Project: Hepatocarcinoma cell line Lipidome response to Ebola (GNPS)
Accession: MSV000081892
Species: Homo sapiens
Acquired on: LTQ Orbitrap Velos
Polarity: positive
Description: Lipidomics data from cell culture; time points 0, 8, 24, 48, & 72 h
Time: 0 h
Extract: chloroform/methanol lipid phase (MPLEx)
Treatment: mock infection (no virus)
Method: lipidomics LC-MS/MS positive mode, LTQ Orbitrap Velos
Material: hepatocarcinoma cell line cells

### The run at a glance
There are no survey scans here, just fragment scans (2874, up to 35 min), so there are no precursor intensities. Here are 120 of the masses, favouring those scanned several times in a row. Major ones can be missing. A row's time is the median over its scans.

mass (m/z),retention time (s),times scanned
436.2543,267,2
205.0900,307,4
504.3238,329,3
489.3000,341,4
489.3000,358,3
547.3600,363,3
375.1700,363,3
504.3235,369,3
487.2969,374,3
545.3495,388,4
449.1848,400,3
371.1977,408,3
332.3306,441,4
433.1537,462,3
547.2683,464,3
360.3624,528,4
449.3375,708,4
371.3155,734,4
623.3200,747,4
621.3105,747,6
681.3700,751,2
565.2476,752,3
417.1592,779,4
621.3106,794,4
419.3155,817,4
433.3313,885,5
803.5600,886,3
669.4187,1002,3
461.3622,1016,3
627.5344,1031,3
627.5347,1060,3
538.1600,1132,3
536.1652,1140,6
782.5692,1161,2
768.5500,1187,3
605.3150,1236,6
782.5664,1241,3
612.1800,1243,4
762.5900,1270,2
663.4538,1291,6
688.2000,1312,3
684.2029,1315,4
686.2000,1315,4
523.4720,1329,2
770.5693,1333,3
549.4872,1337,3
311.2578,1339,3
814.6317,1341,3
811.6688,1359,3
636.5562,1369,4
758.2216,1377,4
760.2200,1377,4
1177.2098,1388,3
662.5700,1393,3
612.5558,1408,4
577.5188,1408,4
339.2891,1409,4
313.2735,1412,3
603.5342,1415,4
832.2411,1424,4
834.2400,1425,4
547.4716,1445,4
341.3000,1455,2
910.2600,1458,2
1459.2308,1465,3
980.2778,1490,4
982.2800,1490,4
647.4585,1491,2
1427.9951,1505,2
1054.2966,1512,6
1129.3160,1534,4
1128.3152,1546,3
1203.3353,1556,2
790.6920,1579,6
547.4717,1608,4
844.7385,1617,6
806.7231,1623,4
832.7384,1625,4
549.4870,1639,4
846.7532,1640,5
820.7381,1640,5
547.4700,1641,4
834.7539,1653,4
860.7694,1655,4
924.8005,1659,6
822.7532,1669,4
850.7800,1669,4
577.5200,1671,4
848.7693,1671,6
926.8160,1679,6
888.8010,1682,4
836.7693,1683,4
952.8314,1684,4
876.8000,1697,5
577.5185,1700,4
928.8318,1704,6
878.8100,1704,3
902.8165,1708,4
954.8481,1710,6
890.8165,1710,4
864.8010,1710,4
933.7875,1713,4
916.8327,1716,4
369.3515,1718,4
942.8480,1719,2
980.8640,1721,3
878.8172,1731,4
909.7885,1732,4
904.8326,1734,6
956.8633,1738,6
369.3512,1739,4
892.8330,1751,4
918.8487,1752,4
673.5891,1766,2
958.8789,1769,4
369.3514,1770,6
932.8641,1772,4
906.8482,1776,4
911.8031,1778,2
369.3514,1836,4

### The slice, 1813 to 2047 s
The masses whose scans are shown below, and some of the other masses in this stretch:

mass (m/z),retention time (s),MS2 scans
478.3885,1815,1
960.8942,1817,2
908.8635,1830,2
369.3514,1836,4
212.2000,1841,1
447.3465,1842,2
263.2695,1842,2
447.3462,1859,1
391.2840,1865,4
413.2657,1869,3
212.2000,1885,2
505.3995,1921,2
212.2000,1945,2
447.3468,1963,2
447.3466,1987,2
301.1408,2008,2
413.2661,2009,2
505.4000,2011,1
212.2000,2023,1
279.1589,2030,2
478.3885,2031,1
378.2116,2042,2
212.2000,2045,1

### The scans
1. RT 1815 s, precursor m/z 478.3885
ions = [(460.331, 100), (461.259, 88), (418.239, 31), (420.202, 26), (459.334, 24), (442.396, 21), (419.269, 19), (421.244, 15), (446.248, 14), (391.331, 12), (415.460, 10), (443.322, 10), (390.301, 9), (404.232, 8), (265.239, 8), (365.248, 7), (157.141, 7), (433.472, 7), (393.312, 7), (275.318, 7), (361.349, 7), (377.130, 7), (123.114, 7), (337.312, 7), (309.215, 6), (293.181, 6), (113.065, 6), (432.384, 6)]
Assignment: Tentative composition C29H52NO4+. Much of the strong signal is not assigned to this ion.

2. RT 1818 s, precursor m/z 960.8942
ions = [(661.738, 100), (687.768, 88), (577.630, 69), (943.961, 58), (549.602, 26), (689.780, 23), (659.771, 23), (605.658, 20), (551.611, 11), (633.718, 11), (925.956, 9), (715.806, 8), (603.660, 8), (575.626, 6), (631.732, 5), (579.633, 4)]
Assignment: Tentative composition C61H118NO6+.

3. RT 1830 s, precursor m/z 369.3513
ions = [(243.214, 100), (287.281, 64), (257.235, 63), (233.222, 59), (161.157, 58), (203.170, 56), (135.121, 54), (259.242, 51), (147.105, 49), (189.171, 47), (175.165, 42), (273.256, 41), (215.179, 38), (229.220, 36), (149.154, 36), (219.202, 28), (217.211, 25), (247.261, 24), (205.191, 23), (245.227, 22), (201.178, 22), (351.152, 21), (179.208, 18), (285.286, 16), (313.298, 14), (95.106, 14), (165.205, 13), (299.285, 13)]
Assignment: The ion is C27H45+. This scan alone may not settle the call. Much of the strong signal is not assigned to this ion.

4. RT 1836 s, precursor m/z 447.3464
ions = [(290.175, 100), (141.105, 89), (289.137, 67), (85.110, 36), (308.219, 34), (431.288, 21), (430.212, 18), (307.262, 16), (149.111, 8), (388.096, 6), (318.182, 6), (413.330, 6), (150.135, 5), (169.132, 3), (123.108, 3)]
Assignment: The ion is C28H47O4+. This scan alone may not settle the call. Much of the strong signal is not assigned to this ion.

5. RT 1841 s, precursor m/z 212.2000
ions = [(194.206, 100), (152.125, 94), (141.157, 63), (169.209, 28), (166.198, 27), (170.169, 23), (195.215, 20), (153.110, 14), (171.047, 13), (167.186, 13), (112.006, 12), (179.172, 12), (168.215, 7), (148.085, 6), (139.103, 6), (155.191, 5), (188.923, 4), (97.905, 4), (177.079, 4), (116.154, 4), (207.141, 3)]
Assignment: Tentative composition C13H26NO+. This scan alone may not settle the call. Much of the strong signal is not assigned to this ion.

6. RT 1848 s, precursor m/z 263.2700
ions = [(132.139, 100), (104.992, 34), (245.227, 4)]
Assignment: Tentative composition C14H35N2O2+.
Peak assignments: m/z 132.139 C7H18NO+

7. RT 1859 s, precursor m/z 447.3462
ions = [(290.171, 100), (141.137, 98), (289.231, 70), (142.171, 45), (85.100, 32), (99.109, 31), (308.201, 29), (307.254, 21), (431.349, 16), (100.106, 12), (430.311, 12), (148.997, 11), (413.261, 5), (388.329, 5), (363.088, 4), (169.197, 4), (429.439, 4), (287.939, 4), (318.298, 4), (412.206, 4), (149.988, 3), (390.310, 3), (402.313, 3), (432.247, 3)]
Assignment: The ion is C28H47O4+. This scan alone may not settle the call. Much of the strong signal is not assigned to this ion.

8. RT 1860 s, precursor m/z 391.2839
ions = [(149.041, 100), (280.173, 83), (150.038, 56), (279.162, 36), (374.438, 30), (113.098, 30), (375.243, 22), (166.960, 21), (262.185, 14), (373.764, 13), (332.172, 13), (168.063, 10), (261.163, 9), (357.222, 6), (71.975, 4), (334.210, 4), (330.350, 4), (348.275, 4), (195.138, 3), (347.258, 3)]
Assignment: Tentative composition C24H39O4+. Much of the strong signal is not assigned to this ion.

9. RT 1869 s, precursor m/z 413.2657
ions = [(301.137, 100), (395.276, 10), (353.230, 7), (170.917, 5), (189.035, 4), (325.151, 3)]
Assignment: Tentative composition C24H38NaO4+. Much of the strong signal is not assigned to this ion.

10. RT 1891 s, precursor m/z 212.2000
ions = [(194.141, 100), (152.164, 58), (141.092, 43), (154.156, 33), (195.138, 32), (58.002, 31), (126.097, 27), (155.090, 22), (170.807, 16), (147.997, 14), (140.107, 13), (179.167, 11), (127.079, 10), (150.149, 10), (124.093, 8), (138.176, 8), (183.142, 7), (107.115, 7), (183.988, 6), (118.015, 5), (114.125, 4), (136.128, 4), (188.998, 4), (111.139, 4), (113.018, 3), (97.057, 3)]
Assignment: Tentative composition C13H26NO+. This scan alone may not settle the call. Much of the strong signal is not assigned to this ion.

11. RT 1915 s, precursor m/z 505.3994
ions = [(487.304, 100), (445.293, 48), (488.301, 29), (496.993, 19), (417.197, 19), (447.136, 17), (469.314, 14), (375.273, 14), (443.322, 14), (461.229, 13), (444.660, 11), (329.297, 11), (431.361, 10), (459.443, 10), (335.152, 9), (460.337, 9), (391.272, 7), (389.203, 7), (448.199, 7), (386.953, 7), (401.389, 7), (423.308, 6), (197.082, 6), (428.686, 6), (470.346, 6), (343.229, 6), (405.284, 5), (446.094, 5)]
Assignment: Tentative composition C30H53N2O4+. This scan alone may not settle the call. Much of the strong signal is not assigned to this ion.

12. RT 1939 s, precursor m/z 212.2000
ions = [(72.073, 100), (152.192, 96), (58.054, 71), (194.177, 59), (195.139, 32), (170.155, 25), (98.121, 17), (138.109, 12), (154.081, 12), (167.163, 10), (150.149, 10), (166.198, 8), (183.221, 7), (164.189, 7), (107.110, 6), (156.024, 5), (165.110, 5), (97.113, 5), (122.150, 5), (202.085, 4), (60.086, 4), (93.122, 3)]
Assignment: Tentative composition C13H26NO+. This scan alone may not settle the call. Much of the strong signal is not assigned to this ion.

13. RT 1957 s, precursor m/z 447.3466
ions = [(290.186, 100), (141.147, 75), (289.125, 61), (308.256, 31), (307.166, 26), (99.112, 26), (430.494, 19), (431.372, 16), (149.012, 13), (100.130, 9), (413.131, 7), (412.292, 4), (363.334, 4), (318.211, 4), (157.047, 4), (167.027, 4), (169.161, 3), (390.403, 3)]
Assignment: Tentative composition C28H47O4+. This scan alone may not settle the call. Much of the strong signal is not assigned to this ion.

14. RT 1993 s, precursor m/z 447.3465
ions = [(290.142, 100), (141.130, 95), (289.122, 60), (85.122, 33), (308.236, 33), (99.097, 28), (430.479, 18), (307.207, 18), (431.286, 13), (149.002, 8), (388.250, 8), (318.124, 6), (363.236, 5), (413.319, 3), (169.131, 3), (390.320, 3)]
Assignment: Tentative composition C28H47O4+. Much of the strong signal is not assigned to this ion.

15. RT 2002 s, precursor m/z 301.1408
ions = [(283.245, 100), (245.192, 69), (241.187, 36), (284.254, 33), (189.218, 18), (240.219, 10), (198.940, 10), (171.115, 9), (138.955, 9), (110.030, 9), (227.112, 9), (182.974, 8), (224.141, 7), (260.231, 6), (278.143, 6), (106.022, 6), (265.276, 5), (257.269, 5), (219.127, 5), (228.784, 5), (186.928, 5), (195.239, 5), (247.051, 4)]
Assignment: The ion is C16H22NaO4+. Another ion of the same compound would help confirm this. Much of the strong signal is not assigned to this ion.

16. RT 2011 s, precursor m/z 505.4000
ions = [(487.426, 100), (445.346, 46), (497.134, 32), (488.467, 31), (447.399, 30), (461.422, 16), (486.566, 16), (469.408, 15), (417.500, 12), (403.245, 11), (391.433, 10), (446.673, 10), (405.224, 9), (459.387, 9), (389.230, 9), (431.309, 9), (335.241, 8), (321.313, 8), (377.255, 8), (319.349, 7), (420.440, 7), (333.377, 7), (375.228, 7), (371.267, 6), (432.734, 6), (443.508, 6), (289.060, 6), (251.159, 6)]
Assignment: Tentative composition C30H53N2O4+. This scan alone may not settle the call. Much of the strong signal is not assigned to this ion.

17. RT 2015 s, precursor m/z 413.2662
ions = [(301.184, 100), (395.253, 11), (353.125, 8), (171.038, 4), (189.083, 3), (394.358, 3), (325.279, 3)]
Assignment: The ion is C24H38NaO4+. Another ion of the same compound would help confirm this.

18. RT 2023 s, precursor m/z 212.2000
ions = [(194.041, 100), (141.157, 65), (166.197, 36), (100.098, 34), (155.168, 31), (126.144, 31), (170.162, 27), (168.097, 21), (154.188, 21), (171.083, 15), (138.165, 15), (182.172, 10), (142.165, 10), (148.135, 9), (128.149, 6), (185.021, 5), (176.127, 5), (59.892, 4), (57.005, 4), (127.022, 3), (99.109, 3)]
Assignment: Tentative composition C13H26NO+. This scan alone may not settle the call. Much of the strong signal is not assigned to this ion.

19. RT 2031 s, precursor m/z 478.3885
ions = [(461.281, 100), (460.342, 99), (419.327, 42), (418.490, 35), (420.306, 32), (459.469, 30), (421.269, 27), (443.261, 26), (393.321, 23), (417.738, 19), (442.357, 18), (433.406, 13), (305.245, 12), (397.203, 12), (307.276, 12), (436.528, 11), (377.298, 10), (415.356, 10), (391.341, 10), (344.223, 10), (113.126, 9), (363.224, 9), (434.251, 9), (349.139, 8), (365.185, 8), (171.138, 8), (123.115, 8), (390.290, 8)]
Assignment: Tentative composition C29H52NO4+. This scan alone may not settle the call. Much of the strong signal is not assigned to this ion.

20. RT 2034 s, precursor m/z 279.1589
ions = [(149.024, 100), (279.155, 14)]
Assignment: Ion C16H23O4+, likely [M+H]+ of C16H22O4; structure open. Likely class: Benzene and substituted derivatives.
Peak assignments: m/z 149.024 C8H5O3+
Structure candidates for C16H22O4 [M+H]+, most likely first: Dibutyl phthalate, CCCCOC(=O)c1ccccc1C(=O)OCCCC 0.27; Diisobutyl phthalate, CC(C)COC(=O)c1ccccc1C(=O)OCC(C)C 0.07; Octyl hydrogen phthalate, CCCCCCCCOC(=O)c1ccccc1C(=O)O 0.07; not listed 0.59

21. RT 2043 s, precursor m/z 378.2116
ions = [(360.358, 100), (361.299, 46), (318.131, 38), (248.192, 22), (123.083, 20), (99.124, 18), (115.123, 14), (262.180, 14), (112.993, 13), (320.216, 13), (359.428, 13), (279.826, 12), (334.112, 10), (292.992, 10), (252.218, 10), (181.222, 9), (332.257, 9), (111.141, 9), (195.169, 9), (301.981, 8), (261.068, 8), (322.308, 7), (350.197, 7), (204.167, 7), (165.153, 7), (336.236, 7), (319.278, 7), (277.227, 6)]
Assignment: Low-mass fragments fit 115.123 C6H15N2+. No formula scored well. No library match.

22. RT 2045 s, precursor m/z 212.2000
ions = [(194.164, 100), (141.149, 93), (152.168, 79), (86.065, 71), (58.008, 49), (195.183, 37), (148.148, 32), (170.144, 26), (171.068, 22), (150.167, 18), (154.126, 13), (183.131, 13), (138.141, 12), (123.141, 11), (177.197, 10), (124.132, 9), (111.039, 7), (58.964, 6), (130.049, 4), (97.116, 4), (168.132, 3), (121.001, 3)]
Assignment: Tentative composition C13H26NO+. This scan alone may not settle the call. Much of the strong signal is not assigned to this ion.

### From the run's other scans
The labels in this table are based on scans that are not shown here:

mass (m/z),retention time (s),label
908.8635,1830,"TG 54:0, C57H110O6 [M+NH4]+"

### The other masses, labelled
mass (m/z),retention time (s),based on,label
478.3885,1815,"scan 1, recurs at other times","tentatively C29H52NO4+ (the spectrum may be mixed) (perhaps background, or a peak's tail)"
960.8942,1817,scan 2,tentatively C61H118NO6+
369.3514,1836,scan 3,probably C27H45+ (the spectrum may be mixed)
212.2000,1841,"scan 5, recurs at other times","tentatively C13H26NO+ (the spectrum may be mixed) (perhaps background, or a peak's tail)"
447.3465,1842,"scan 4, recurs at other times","probably C28H47O4+ (the spectrum may be mixed) (perhaps background, or a peak's tail)"
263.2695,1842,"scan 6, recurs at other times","tentatively C14H35N2O2+ (perhaps background, or a peak's tail)"
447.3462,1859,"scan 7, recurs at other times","probably C28H47O4+ (the spectrum may be mixed) (perhaps background, or a peak's tail)"
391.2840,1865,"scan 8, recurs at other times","tentatively C24H39O4+ (the spectrum may be mixed) (perhaps background, or a peak's tail)"
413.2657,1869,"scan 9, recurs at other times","tentatively C24H38NaO4+ (the spectrum may be mixed) (perhaps background, or a peak's tail)"
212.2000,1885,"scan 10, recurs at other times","tentatively C13H26NO+ (the spectrum may be mixed) (perhaps background, or a peak's tail)"
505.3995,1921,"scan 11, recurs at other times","tentatively C30H53N2O4+ (the spectrum may be mixed) (perhaps background, or a peak's tail)"
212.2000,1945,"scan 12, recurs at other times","tentatively C13H26NO+ (the spectrum may be mixed) (perhaps background, or a peak's tail)"
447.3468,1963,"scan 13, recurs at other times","tentatively C28H47O4+ (the spectrum may be mixed) (perhaps background, or a peak's tail)"
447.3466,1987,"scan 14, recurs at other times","tentatively C28H47O4+ (the spectrum may be mixed) (perhaps background, or a peak's tail)"
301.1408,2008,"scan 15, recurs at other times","probably C16H22NaO4+ (the spectrum may be mixed) (perhaps background, or a peak's tail)"
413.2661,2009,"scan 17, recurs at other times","probably C24H38NaO4+ (perhaps background, or a peak's tail)"
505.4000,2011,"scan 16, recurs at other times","tentatively C30H53N2O4+ (the spectrum may be mixed) (perhaps background, or a peak's tail)"
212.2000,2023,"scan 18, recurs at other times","tentatively C13H26NO+ (the spectrum may be mixed) (perhaps background, or a peak's tail)"
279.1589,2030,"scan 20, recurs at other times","probably C16H22O4 [M+H]+ (perhaps background, or a peak's tail)"
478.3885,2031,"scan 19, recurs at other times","tentatively C29H52NO4+ (the spectrum may be mixed) (perhaps background, or a peak's tail)"
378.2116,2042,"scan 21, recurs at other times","unlabelled (perhaps background, or a peak's tail)"
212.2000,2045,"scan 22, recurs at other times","tentatively C13H26NO+ (the spectrum may be mixed) (perhaps background, or a peak's tail)"